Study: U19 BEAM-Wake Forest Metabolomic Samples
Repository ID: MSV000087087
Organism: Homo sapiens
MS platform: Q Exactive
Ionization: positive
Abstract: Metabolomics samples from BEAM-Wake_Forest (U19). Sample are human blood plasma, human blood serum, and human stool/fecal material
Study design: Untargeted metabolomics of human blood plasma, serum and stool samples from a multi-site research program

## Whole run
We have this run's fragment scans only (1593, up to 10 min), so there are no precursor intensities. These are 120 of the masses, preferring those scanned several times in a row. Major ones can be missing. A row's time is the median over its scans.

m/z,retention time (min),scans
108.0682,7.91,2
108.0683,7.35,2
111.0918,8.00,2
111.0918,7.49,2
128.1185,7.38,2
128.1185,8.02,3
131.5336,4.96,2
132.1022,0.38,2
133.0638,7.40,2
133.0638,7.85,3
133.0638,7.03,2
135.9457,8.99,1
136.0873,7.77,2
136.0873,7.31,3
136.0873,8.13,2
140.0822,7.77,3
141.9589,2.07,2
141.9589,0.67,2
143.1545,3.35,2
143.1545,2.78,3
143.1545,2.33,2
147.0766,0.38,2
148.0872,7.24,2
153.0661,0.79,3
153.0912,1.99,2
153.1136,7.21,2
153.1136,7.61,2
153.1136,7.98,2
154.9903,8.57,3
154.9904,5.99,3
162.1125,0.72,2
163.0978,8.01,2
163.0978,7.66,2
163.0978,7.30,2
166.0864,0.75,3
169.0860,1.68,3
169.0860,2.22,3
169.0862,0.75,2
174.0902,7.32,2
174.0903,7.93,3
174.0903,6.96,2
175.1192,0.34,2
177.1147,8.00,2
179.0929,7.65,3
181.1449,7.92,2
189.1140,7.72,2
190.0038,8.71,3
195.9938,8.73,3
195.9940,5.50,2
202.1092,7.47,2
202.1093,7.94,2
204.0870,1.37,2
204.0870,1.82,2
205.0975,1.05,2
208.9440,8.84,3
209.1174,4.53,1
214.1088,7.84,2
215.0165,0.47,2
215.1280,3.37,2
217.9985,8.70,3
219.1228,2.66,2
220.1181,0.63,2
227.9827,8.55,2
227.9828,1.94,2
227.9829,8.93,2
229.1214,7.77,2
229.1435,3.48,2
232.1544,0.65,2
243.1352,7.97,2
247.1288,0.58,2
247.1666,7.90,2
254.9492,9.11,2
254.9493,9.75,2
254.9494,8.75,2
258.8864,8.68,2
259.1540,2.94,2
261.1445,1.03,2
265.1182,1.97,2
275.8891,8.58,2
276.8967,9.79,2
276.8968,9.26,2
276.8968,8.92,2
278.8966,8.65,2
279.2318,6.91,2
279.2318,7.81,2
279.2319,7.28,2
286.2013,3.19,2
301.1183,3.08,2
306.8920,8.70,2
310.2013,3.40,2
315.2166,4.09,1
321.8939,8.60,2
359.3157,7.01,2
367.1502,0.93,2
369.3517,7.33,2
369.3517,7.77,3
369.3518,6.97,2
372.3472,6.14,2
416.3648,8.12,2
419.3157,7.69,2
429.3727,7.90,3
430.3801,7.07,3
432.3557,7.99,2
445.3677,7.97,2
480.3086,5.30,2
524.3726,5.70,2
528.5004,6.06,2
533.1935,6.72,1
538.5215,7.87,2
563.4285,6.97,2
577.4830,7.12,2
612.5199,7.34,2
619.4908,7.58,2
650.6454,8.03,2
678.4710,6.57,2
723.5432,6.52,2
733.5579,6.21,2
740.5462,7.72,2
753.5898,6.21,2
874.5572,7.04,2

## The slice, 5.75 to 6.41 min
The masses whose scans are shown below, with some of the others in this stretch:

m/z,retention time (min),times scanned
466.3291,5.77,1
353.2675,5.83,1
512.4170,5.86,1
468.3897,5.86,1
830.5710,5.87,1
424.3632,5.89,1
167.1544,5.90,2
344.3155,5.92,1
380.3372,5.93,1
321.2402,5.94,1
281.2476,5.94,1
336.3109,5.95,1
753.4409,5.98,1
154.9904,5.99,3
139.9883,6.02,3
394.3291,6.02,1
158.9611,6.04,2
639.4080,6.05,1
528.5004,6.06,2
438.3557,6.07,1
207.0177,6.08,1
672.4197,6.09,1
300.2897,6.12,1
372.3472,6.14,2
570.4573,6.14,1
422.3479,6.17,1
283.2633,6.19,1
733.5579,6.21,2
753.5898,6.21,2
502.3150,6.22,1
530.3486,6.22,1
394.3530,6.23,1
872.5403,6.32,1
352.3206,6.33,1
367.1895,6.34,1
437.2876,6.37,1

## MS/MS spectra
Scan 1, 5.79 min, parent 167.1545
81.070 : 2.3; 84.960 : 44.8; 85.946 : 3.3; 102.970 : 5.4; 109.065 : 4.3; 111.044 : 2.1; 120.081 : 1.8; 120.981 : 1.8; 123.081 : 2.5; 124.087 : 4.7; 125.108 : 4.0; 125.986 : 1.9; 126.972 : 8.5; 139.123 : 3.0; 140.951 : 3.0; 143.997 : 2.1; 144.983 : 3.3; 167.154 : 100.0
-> Tentative composition C10H19N2+. The call may need more than this one scan.

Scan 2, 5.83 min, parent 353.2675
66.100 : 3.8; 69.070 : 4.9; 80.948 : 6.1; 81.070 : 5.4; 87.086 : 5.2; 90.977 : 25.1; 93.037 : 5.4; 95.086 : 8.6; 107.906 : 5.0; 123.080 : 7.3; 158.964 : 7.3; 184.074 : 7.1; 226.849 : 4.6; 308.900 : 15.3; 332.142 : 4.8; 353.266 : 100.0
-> Small ions: 123.080 C8H11O+, 95.086 C7H11+, 81.070 C6H9+, 69.070 C5H9+.

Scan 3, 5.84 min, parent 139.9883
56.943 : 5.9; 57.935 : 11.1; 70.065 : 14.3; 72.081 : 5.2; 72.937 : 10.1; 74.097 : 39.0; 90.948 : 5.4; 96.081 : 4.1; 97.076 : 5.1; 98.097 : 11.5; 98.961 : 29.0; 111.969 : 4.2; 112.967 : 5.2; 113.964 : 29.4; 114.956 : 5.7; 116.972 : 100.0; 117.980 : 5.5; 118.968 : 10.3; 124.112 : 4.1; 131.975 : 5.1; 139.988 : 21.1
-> Reads as inorganic or metal-containing ion.

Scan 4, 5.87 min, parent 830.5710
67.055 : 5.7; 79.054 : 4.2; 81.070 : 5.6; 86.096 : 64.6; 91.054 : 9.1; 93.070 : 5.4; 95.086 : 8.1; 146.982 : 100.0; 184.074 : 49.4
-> C46H82NNaO8P+; most likely C46H82NO8P as [M+Na]+. No structure assigned.
Peaks:
- 146.982 C2H5NaO4P+
- 95.086 C7H11+
- 93.070 C7H9+
- 91.054 C7H7+
- 86.096 C5H12N+
- 81.070 C6H9+
- 79.054 C6H7+
- 67.055 C5H7+

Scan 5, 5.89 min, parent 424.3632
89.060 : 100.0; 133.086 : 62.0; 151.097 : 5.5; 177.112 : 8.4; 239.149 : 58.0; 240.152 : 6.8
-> [M+NH4]+ of C22H46O6; probably Laureth-5, CCCCCCCCCCCCOCCOCCOCCOCCOCCO or a near isomer.
Peaks:
- 239.149 C10H23O6+
- 151.097 C6H15O4+
Chance of each structure for C22H46O6 [M+NH4]+:
- 49% Laureth-5, CCCCCCCCCCCCOCCOCCOCCOCCOCCO
- 17% CCCCCCCCCCC(C)OCCOCCOCCOCCOCCO
- 9% CCCCCCCCCC(CC)OCCOCCOCCOCCOCCO
- 4% CCCCCCCC(CCCC)OCCOCCOCCOCCOCCO
- 21% not listed

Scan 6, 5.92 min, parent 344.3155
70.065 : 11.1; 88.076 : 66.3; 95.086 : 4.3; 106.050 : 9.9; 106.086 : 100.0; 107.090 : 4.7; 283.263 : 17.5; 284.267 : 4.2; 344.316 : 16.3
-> [M+H]+ of C20H41NO3; probably N,N-bis(2-hydroxyethyl)hexadecanamide, CCCCCCCCCCCCCCCC(=O)N(CCO)CCO or a near isomer.
Peaks:
- 344.316 precursor
- 283.263 C18H35O2+ (loss of C2H7NO)
- 106.086 C4H12NO2+
- 106.050 C3H8NO3+
- 95.086 C7H11+
- 88.076 C4H10NO+
- 70.065 C4H8N+

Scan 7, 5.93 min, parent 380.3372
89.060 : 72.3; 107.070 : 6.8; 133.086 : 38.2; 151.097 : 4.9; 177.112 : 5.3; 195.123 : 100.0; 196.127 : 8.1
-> [M+NH4]+ of C20H42O5; a weak lead is 3,6,9,12-Tetraoxatetracosan-1-ol, CCCCCCCCCCCCOCCOCCOCCOCCO or something close to it. Class: Organooxygen compounds.
Peaks:
- 195.123 C8H19O5+
- 151.097 C6H15O4+
- 107.070 C4H11O3+

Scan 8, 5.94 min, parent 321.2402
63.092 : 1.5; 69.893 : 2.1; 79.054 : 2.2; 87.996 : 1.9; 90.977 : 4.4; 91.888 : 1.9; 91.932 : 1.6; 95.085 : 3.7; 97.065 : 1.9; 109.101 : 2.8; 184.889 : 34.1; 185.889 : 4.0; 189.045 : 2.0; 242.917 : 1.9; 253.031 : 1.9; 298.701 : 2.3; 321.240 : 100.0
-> Ion formula C18H34NaO3+; adduct and structure open. Another ion of the same compound would help confirm this.

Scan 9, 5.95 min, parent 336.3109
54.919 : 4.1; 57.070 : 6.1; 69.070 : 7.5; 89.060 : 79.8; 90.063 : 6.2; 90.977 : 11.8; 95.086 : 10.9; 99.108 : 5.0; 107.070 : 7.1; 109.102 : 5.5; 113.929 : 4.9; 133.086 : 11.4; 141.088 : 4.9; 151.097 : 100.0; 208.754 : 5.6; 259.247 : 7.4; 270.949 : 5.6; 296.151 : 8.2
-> [M+NH4]+ of C18H38O4; probably Triethylene Glycol Monododecyl Ether, CCCCCCCCCCCCOCCOCCOCCO or a near isomer.
Peaks:
- 151.097 C6H15O4+
- 109.102 C8H13+
- 107.070 C4H11O3+
- 95.086 C7H11+
- 69.070 C5H9+
- 57.070 C4H9+

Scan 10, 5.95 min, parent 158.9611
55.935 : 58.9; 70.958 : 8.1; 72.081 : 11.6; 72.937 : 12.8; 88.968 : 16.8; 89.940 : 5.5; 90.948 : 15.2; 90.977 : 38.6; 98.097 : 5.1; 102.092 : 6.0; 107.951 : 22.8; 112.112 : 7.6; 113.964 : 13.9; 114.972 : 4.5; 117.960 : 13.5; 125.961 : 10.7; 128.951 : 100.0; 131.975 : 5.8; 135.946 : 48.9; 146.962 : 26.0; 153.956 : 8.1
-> Reads as inorganic or metal-containing ion.

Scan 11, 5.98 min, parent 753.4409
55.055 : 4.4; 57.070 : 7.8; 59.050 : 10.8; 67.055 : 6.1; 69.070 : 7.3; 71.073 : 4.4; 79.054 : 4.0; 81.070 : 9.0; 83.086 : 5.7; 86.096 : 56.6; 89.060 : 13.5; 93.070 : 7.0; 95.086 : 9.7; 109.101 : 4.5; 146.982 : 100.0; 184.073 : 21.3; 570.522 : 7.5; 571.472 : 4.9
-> Small ions: 95.086 C7H11+, 93.070 C7H9+, 89.060 C4H9O2+, 86.096 C5H12N+, 83.086 C6H11+, 81.070 C6H9+, 69.070 C5H9+, 67.055 C5H7+, 59.050 C3H7O+, 57.070 C4H9+.

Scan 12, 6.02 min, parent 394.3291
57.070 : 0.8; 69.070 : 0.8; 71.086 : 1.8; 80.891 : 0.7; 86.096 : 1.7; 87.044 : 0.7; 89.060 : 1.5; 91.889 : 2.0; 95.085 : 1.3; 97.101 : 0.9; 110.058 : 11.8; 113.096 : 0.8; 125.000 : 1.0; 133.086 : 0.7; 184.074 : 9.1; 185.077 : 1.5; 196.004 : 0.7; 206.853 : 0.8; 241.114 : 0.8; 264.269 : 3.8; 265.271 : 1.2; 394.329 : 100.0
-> Small ions: 133.086 C6H13O3+, 113.096 C7H13O+, 97.101 C7H13+, 95.085 C7H11+, 89.060 C4H9O2+, 87.044 C4H7O2+, 86.096 C5H12N+, 71.086 C5H11+, 69.070 C5H9+, 57.070 C4H9+.

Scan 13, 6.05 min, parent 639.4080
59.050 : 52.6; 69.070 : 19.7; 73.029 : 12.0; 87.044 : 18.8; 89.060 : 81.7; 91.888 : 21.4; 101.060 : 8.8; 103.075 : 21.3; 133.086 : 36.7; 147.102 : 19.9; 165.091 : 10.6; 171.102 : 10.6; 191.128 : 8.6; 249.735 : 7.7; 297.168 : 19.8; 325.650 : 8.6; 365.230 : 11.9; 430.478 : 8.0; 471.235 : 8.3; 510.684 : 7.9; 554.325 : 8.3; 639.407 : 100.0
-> Tentative composition C33H60NaO10+.
Peaks:
- 639.407 precursor
- 365.230 C19H34NaO5+
- 297.168 C14H26NaO5+
- 191.128 C9H19O4+
- 171.102 C9H15O3+
- 165.091 C10H13O2+
- 147.102 C7H15O3+
- 133.086 C6H13O3+
- 103.075 C5H11O2+
- 101.060 C5H9O2+
- 89.060 C4H9O2+
- 87.044 C4H7O2+
- 73.029 C3H5O2+
- 69.070 C5H9+
- 59.050 C3H7O+

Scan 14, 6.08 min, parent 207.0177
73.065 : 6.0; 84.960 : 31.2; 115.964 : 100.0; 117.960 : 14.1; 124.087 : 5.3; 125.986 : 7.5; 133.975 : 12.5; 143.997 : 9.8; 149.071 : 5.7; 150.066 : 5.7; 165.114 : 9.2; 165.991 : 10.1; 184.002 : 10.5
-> Reads as inorganic or metal-containing ion. This scan alone may not settle the call.

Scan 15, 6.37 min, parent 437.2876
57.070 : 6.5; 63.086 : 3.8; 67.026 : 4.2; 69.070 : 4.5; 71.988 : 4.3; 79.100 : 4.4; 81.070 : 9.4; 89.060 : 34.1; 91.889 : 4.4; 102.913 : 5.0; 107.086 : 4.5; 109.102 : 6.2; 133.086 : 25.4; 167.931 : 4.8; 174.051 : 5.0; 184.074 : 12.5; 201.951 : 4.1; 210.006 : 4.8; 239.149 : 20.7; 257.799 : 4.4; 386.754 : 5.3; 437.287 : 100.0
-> Small ions: 133.086 C6H13O3+, 107.086 C8H11+, 89.060 C4H9O2+, 81.070 C6H9+, 69.070 C5H9+, 57.070 C4H9+. Often a marker: 133.086 (polyethylene glycol unit), 89.060 (polyethylene glycol unit); isomers are possible.

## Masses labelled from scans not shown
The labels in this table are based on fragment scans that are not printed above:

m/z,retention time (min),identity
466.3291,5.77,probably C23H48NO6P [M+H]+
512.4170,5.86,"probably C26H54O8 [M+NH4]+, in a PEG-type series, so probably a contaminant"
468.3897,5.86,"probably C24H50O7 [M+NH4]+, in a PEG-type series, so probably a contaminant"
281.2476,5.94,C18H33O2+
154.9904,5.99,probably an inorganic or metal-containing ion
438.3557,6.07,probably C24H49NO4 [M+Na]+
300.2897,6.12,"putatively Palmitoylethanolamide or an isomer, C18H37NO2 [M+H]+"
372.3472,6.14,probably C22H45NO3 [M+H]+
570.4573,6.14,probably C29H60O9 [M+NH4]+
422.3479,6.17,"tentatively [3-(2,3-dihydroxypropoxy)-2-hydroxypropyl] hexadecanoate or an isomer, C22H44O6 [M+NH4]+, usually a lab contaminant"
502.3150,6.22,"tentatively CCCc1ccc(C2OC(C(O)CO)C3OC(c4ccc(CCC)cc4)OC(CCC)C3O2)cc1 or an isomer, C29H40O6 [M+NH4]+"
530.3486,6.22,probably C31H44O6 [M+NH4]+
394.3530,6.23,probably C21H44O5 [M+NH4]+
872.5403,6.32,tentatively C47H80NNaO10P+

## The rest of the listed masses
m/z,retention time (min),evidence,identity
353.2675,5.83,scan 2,unlabelled
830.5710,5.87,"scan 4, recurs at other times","probably C46H82NO8P [M+Na]+ (perhaps background, or a peak's tail)"
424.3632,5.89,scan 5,"likely Laureth-5 or an isomer, C22H46O6 [M+NH4]+, usually a lab contaminant"
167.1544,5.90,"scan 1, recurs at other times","tentatively C10H19N2+ (perhaps background, or a peak's tail)"
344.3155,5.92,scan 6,"likely N,N-bis(2-hydroxyethyl)hexadecanamide or an isomer, C20H41NO3 [M+H]+, usually a lab contaminant"
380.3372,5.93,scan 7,"tentatively 3,6,9,12-Tetraoxatetracosan-1-ol or an isomer, C20H42O5 [M+NH4]+, usually a lab contaminant"
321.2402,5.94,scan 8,probably C18H34NaO3+
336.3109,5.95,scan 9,"likely Triethylene Glycol Monododecyl Ether or an isomer, C18H38O4 [M+NH4]+, usually a lab contaminant"
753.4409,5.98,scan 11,unlabelled
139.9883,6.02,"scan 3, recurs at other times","probably an inorganic or metal-containing ion (perhaps background, or a peak's tail)"
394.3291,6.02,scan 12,unlabelled
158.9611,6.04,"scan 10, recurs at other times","probably an inorganic or metal-containing ion (perhaps background, or a peak's tail)"
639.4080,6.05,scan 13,tentatively C33H60NaO10+
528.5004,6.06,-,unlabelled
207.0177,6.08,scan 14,probably an inorganic or metal-containing ion
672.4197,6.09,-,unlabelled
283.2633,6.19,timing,probably [M+H-NH3]+ of the molecule that gives 300.2897 (putatively Palmitoylethanolamide or an isomer)
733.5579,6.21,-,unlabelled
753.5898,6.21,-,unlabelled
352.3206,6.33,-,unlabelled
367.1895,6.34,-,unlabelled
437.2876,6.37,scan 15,unlabelled

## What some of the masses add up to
- At 6.12 min, 2 masses probably come from one molecule, putatively Palmitoylethanolamide or an isomer (C18H37NO2): 300.2897 [M+H]+ and 283.2633 [M+H-NH3]+.